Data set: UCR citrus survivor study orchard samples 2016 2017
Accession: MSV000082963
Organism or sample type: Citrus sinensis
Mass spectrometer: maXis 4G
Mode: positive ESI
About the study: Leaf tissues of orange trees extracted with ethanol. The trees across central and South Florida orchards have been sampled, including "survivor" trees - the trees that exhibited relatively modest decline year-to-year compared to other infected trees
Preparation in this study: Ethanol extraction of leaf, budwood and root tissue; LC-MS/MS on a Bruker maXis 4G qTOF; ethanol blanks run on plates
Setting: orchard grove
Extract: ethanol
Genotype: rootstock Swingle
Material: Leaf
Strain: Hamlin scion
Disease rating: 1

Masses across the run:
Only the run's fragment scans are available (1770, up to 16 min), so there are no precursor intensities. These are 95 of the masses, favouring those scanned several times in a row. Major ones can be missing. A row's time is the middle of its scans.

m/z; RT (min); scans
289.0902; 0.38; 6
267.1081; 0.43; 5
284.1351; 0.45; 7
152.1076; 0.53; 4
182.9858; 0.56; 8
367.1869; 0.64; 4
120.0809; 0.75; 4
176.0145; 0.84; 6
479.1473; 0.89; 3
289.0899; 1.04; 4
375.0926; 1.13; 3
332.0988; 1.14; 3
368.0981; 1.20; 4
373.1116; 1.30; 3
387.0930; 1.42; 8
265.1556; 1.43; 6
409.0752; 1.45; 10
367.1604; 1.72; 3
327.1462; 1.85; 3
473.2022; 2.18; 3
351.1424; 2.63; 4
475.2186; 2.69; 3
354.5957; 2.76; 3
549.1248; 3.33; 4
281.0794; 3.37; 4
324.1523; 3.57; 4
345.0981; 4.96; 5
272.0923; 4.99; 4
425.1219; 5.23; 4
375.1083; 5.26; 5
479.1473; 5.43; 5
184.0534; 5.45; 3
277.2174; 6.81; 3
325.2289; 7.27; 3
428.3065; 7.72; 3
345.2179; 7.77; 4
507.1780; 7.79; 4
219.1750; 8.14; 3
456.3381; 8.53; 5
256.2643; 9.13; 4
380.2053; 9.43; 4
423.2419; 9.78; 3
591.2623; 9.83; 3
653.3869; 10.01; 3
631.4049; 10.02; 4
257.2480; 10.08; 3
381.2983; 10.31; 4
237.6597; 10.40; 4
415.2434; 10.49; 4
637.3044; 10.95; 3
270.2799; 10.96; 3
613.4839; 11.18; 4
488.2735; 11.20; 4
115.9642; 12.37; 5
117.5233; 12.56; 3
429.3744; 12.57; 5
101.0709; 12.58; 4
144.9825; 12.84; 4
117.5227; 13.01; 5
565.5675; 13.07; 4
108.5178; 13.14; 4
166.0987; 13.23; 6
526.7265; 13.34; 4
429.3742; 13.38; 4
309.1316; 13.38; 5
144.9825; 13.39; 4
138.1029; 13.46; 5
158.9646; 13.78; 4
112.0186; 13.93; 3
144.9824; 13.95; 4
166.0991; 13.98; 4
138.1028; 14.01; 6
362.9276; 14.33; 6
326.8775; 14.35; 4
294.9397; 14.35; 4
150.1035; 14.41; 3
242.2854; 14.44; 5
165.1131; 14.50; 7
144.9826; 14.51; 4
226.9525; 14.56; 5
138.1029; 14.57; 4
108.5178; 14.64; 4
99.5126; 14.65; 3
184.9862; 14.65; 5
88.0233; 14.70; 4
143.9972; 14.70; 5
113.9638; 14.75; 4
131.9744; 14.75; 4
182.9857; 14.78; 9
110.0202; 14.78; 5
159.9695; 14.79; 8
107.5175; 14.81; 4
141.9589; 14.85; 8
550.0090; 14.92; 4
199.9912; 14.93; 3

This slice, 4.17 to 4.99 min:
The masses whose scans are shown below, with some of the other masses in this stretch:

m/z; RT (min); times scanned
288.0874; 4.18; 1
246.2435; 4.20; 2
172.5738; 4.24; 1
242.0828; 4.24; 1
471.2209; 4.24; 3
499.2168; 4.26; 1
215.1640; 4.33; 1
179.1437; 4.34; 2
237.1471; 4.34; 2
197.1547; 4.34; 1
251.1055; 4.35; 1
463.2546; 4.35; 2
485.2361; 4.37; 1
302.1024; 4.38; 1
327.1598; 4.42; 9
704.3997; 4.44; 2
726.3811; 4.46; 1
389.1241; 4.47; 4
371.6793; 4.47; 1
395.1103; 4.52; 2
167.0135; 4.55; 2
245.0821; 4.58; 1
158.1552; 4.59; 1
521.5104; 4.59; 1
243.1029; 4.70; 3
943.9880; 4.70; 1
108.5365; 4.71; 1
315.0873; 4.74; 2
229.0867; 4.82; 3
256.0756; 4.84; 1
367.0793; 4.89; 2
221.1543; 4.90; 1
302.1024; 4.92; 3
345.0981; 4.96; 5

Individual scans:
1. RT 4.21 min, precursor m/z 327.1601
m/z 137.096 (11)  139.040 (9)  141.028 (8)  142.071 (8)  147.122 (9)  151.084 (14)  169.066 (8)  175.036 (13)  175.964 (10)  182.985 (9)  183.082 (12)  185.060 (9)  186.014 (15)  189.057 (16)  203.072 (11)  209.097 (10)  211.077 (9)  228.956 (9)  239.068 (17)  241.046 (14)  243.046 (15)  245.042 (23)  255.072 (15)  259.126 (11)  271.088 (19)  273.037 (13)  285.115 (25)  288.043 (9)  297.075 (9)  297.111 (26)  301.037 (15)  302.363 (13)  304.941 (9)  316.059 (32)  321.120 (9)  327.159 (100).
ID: Composition C20H23O4+; not identified further. This scan alone may not settle the call. Much of the strong signal is not assigned to this ion.

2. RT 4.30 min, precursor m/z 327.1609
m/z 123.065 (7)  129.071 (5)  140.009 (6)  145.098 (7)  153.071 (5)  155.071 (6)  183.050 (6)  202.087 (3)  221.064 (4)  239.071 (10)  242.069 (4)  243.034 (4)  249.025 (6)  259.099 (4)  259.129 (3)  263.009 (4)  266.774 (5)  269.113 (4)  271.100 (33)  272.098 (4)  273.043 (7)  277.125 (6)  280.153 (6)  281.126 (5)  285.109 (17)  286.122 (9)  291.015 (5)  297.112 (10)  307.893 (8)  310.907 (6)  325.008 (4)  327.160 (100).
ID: Composition C20H23O4+; not identified further. This scan alone may not settle the call.

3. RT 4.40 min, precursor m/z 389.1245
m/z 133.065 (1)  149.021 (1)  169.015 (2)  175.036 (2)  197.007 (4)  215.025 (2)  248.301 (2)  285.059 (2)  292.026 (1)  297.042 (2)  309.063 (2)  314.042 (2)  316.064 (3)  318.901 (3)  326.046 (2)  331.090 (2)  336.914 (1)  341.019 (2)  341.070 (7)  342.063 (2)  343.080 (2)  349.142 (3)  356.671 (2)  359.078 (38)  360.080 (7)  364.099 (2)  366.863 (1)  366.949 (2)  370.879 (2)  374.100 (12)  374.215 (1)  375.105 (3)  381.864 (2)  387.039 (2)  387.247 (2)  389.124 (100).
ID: C20H21O8+; most likely C20H20O8 as [M+H]+. No structure assigned. Likely class: Flavonoids.
Peak assignments:
197.007: C8H5O6+
285.059: C12H13O8+
309.063: C14H13O8+
343.080: C18H15O7+
359.078: C18H15O8+
389.124: precursor
Possible structures for C20H20O8 [M+H]+ (probability):
5-Demethylnobiletin, COc1ccc(-c2cc(=O)c3c(O)c(OC)c(OC)c(OC)c3o2)cc1OC (7%)
4'-hydroxy-3',5,6,7,8-pentamethoxyflavone, COc1cc(-c2cc(=O)c3c(OC)c(OC)c(OC)c(OC)c3o2)ccc1O (4%)
UNII-8YB4C23QVN, COc1ccc(-c2cc(=O)c3c(OC)c(OC)c(O)c(OC)c3o2)cc1OC (3%)
other (86%)

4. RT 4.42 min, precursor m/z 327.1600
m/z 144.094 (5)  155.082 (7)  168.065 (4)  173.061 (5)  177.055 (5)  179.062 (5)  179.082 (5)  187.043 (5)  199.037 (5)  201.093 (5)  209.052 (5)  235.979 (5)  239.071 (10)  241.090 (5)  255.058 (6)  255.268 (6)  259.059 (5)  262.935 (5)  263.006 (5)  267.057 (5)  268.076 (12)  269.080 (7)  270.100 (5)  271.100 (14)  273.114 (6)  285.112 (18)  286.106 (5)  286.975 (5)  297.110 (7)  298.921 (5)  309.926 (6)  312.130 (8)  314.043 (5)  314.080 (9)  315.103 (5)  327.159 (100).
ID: Tentative composition C20H23O4+.

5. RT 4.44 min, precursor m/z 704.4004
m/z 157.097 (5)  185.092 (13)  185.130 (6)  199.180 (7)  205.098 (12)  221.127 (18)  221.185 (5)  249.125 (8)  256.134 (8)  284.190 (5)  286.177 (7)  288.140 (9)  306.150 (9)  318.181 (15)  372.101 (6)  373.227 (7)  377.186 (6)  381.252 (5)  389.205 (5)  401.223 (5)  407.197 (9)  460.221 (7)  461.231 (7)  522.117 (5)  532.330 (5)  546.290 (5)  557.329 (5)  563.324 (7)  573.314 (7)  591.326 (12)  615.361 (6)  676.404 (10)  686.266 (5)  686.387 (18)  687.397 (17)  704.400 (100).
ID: C34H54N7O9+; most likely C34H53N7O9 as [M+H]+. No structure assigned. This scan alone may not settle the call.
Peak assignments:
157.097: C7H13N2O2+
185.092: C8H13N2O3+
199.180: C11H23N2O+
205.098: C11H13N2O2+
221.127: C12H17N2O2+
221.185: C10H25N2O3+
284.190: C9H26N5O5+
318.181: C17H24N3O3+
401.223: C14H33N4O9+
407.197: C24H27N2O4+
460.221: C22H30N5O6+
676.404: C33H54N7O8+
686.387: C34H52N7O8+
704.400: precursor

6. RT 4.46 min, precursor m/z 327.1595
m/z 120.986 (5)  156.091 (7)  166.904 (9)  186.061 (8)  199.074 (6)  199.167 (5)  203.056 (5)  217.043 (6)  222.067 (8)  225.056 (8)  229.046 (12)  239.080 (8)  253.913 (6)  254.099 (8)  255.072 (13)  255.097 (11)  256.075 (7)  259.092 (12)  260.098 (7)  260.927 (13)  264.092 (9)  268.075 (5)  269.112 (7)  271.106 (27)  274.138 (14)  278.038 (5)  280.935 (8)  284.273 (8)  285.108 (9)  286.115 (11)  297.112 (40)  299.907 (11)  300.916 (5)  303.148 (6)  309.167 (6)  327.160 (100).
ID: C20H23O4+; most likely C20H22O4 as [M+H]+. No structure assigned.

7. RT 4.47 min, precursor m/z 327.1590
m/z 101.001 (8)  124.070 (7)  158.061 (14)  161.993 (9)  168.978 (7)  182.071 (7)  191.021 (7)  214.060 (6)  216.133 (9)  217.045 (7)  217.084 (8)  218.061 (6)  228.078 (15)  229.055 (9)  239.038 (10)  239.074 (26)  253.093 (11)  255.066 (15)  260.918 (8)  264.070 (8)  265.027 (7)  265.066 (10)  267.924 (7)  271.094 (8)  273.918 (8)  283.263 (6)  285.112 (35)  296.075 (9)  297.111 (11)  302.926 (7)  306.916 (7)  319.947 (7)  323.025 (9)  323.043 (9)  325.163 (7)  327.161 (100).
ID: Tentative composition C20H23O4+.

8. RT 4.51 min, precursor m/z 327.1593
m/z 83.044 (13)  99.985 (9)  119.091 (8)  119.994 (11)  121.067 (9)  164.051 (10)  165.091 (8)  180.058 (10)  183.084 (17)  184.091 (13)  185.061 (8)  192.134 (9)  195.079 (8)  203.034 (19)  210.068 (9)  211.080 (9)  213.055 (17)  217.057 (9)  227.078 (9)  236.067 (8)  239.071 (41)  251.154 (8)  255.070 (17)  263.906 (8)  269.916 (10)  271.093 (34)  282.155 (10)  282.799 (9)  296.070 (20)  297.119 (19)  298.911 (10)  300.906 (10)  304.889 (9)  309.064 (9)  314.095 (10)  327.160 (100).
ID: Composition C20H23O4+; not identified further.

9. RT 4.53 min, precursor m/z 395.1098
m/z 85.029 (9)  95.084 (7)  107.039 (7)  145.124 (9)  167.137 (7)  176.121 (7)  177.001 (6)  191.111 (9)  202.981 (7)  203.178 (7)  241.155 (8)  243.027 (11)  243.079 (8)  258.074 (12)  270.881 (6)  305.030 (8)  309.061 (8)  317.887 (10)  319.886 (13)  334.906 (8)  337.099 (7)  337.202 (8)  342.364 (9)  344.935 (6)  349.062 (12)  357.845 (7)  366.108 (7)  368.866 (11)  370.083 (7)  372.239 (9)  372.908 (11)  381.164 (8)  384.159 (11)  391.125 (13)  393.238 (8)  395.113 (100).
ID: Tentative composition C20H20NaO7+. This scan alone may not settle the call.

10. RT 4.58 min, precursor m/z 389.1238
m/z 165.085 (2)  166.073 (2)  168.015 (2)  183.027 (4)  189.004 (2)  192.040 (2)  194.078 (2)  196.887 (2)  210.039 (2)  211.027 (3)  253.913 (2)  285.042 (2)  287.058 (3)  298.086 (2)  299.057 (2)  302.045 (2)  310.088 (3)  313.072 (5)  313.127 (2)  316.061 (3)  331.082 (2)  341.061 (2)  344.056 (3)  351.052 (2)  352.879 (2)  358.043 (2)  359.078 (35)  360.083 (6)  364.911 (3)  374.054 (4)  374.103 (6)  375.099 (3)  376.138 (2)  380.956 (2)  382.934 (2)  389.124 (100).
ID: C20H21O8+; most likely C20H20O8 as [M+H]+. No structure assigned.
Peak assignments:
189.004: C6H5O7+
313.072: C17H13O6+
331.082: C17H15O7+
359.078: C18H15O8+
389.124: precursor
Possible structures for C20H20O8 [M+H]+ (probability):
3'-Demethylnobiletin, COc1ccc(-c2cc(=O)c3c(OC)c(OC)c(OC)c(OC)c3o2)cc1O (9%)
4'-hydroxy-3',5,6,7,8-pentamethoxyflavone, COc1cc(-c2cc(=O)c3c(OC)c(OC)c(OC)c(OC)c3o2)ccc1O (6%)
other (85%)

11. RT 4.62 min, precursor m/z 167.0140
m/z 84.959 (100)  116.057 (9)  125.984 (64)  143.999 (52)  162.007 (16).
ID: Likely inorganic or metal-containing ion.

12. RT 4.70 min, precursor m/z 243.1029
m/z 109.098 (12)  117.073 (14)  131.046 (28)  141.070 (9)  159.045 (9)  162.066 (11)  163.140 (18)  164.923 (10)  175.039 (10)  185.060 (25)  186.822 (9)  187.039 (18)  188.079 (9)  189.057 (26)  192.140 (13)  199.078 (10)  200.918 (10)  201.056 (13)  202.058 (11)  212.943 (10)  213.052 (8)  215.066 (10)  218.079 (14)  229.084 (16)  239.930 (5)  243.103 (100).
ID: Tentative composition C15H15O3+.

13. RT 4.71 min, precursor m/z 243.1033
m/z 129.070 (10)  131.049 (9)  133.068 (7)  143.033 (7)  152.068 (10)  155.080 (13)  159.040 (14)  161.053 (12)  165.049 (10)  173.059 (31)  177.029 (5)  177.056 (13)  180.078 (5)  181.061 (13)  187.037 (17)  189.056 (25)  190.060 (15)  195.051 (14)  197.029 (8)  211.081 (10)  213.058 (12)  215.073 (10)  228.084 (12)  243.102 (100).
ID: Tentative composition C15H15O3+.

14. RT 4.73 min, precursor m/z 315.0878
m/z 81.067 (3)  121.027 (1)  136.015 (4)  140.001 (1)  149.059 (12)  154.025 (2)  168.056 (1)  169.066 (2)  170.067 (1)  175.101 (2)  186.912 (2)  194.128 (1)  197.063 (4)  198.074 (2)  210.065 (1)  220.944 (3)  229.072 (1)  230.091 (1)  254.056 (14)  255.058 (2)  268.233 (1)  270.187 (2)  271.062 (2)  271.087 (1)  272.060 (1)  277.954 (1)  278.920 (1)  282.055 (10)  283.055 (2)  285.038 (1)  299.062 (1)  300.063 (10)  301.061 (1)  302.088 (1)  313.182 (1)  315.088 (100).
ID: C17H15O6+; most likely C17H14O6 as [M+H]+. No structure assigned.
Peak assignments:
121.027: C7H5O2+
149.059: C9H9O2+
169.066: C12H9O+
285.038: C15H9O6+
315.088: precursor

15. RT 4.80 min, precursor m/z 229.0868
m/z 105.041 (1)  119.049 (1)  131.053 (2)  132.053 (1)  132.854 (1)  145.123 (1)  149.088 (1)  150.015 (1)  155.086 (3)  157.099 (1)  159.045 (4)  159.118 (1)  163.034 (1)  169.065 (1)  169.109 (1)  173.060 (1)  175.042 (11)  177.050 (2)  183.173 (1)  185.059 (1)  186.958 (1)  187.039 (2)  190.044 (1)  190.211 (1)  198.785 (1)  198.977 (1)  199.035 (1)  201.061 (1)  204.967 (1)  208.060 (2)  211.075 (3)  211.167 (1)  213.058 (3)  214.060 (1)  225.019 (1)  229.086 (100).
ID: Composition C14H13O3+; not identified further.

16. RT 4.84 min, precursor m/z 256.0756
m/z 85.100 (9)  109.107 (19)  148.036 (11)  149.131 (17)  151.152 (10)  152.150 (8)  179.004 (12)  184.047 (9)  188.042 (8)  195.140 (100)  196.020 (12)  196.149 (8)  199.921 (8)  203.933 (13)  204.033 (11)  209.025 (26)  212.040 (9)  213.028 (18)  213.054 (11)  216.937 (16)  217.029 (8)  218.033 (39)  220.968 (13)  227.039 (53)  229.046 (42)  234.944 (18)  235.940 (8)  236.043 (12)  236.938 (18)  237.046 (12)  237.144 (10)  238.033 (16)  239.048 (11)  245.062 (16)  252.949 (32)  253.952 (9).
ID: Losses from the precursor: NH3 to 239.048. Small ions: 85.100 C6H13+.

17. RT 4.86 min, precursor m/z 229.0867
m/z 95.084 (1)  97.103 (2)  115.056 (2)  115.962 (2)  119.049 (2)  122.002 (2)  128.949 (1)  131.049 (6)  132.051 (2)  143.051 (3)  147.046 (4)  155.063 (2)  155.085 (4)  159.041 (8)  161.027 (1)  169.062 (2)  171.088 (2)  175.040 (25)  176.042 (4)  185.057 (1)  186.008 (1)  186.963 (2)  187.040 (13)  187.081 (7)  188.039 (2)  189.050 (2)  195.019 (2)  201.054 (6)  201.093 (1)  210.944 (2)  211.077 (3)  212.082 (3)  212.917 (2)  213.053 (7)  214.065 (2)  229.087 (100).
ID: C14H13O3+; most likely C14H12O3 as [M+H]+. No structure assigned. Likely class: Coumarins and derivatives. This scan alone may not settle the call.
Peak assignments:
119.049: C8H7O+
131.049: C9H7O+
155.085: C12H11+
175.040: C10H7O3+
187.040: C11H7O3+
201.054: C12H9O3+
213.053: C13H9O3+
229.087: precursor
Possible structures for C14H12O3 [M+H]+ (probability):
Seselin, CC1(C)C=Cc2c(ccc3ccc(=O)oc23)O1 (8%)
angenomalin, C=C(C)C1Cc2c(ccc3ccc(=O)oc23)O1 (7%)
other (85%)

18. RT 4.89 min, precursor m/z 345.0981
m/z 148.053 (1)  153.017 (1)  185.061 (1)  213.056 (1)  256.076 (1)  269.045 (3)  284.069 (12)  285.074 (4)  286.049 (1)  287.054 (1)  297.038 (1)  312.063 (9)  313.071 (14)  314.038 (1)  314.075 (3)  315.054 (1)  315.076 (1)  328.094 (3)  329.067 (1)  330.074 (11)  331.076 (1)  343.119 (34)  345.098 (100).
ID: Composition C18H17O7+; not identified further. Likely class: Flavonoids.
Peak assignments:
269.045: C15H9O5+
313.071: C17H13O6+
345.098: precursor

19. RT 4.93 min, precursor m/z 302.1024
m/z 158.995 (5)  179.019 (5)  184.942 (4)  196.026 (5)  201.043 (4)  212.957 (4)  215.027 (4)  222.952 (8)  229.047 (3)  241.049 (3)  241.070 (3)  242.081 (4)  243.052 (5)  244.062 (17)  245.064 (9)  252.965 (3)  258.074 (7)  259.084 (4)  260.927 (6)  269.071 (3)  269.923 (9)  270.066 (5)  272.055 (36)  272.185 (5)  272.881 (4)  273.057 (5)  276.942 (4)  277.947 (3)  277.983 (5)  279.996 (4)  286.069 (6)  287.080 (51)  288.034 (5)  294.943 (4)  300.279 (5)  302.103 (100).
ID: Composition C16H16NO5+; not identified further. Likely class: Quinolines and derivatives.
Peak assignments:
196.026: C8H6NO5+
229.047: C13H9O4+
241.049: C14H9O4+
242.081: C14H12NO3+
244.062: C13H10NO4+
258.074: C14H12NO4+
272.055: C14H10NO5+
286.069: C15H12NO5+
302.103: precursor
Possible structures for C16H15NO5 [M+H]+ (probability):
Citpressine I, COc1cc(O)c2c(=O)c3ccc(O)c(OC)c3n(C)c2c1 (24%)
Citrusinine I, COc1cc(O)c2c(=O)c3cccc(O)c3n(C)c2c1OC (12%)
3-hydroxy-1,5,6-trimethoxy-10H-acridin-9-one, COc1ccc2c(=O)c3c(OC)cc(O)cc3[nH]c2c1OC (8%)
1,6-dihydroxy-2,3-dimethoxy-10-methylacridin-9-one, COc1cc2c(c(O)c1OC)c(=O)c1ccc(O)cc1n2C (7%)
grandisine I, COc1cc(O)c2c(=O)c3ccc(OC)c(O)c3n(C)c2c1 (5%)
other (44%)

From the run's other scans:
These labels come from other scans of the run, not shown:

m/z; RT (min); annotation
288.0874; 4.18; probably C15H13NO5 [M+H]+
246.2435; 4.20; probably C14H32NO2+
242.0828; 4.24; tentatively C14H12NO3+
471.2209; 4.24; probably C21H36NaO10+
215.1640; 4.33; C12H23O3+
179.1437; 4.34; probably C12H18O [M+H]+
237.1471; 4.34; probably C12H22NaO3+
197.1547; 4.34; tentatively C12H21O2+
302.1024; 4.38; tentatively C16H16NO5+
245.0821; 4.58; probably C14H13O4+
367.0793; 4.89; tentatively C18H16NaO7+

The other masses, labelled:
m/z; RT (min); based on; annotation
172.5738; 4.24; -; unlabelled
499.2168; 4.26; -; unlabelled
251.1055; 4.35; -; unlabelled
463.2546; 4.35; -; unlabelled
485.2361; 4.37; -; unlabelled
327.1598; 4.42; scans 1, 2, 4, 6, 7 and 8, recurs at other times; probably C20H22O4 [M+H]+ (perhaps background, or a peak's tail)
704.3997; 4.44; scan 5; probably C34H53N7O9 [M+H]+
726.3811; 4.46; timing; probably [M+Na]+ of the molecule that gives 704.3997 (C34H53N7O9)
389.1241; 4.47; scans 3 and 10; probably C20H20O8 [M+H]+
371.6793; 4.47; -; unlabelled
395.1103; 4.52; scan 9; tentatively C20H20NaO7+
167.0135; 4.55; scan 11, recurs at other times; probably an inorganic or metal-containing ion (perhaps background, or a peak's tail)
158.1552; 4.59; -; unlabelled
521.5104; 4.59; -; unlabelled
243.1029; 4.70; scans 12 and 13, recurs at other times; tentatively C15H15O3+ (perhaps background, or a peak's tail)
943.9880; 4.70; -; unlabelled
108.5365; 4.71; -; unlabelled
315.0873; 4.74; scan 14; probably C17H14O6 [M+H]+
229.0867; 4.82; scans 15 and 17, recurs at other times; probably C14H12O3 [M+H]+ (perhaps background, or a peak's tail)
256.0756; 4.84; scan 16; unlabelled
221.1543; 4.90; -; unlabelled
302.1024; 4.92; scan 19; C16H16NO5+
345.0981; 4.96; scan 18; C18H17O7+

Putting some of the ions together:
- At 4.44 min, 2 masses probably come from one molecule, C34H53N7O9: 704.3997 [M+H]+ and 726.3811 [M+Na]+.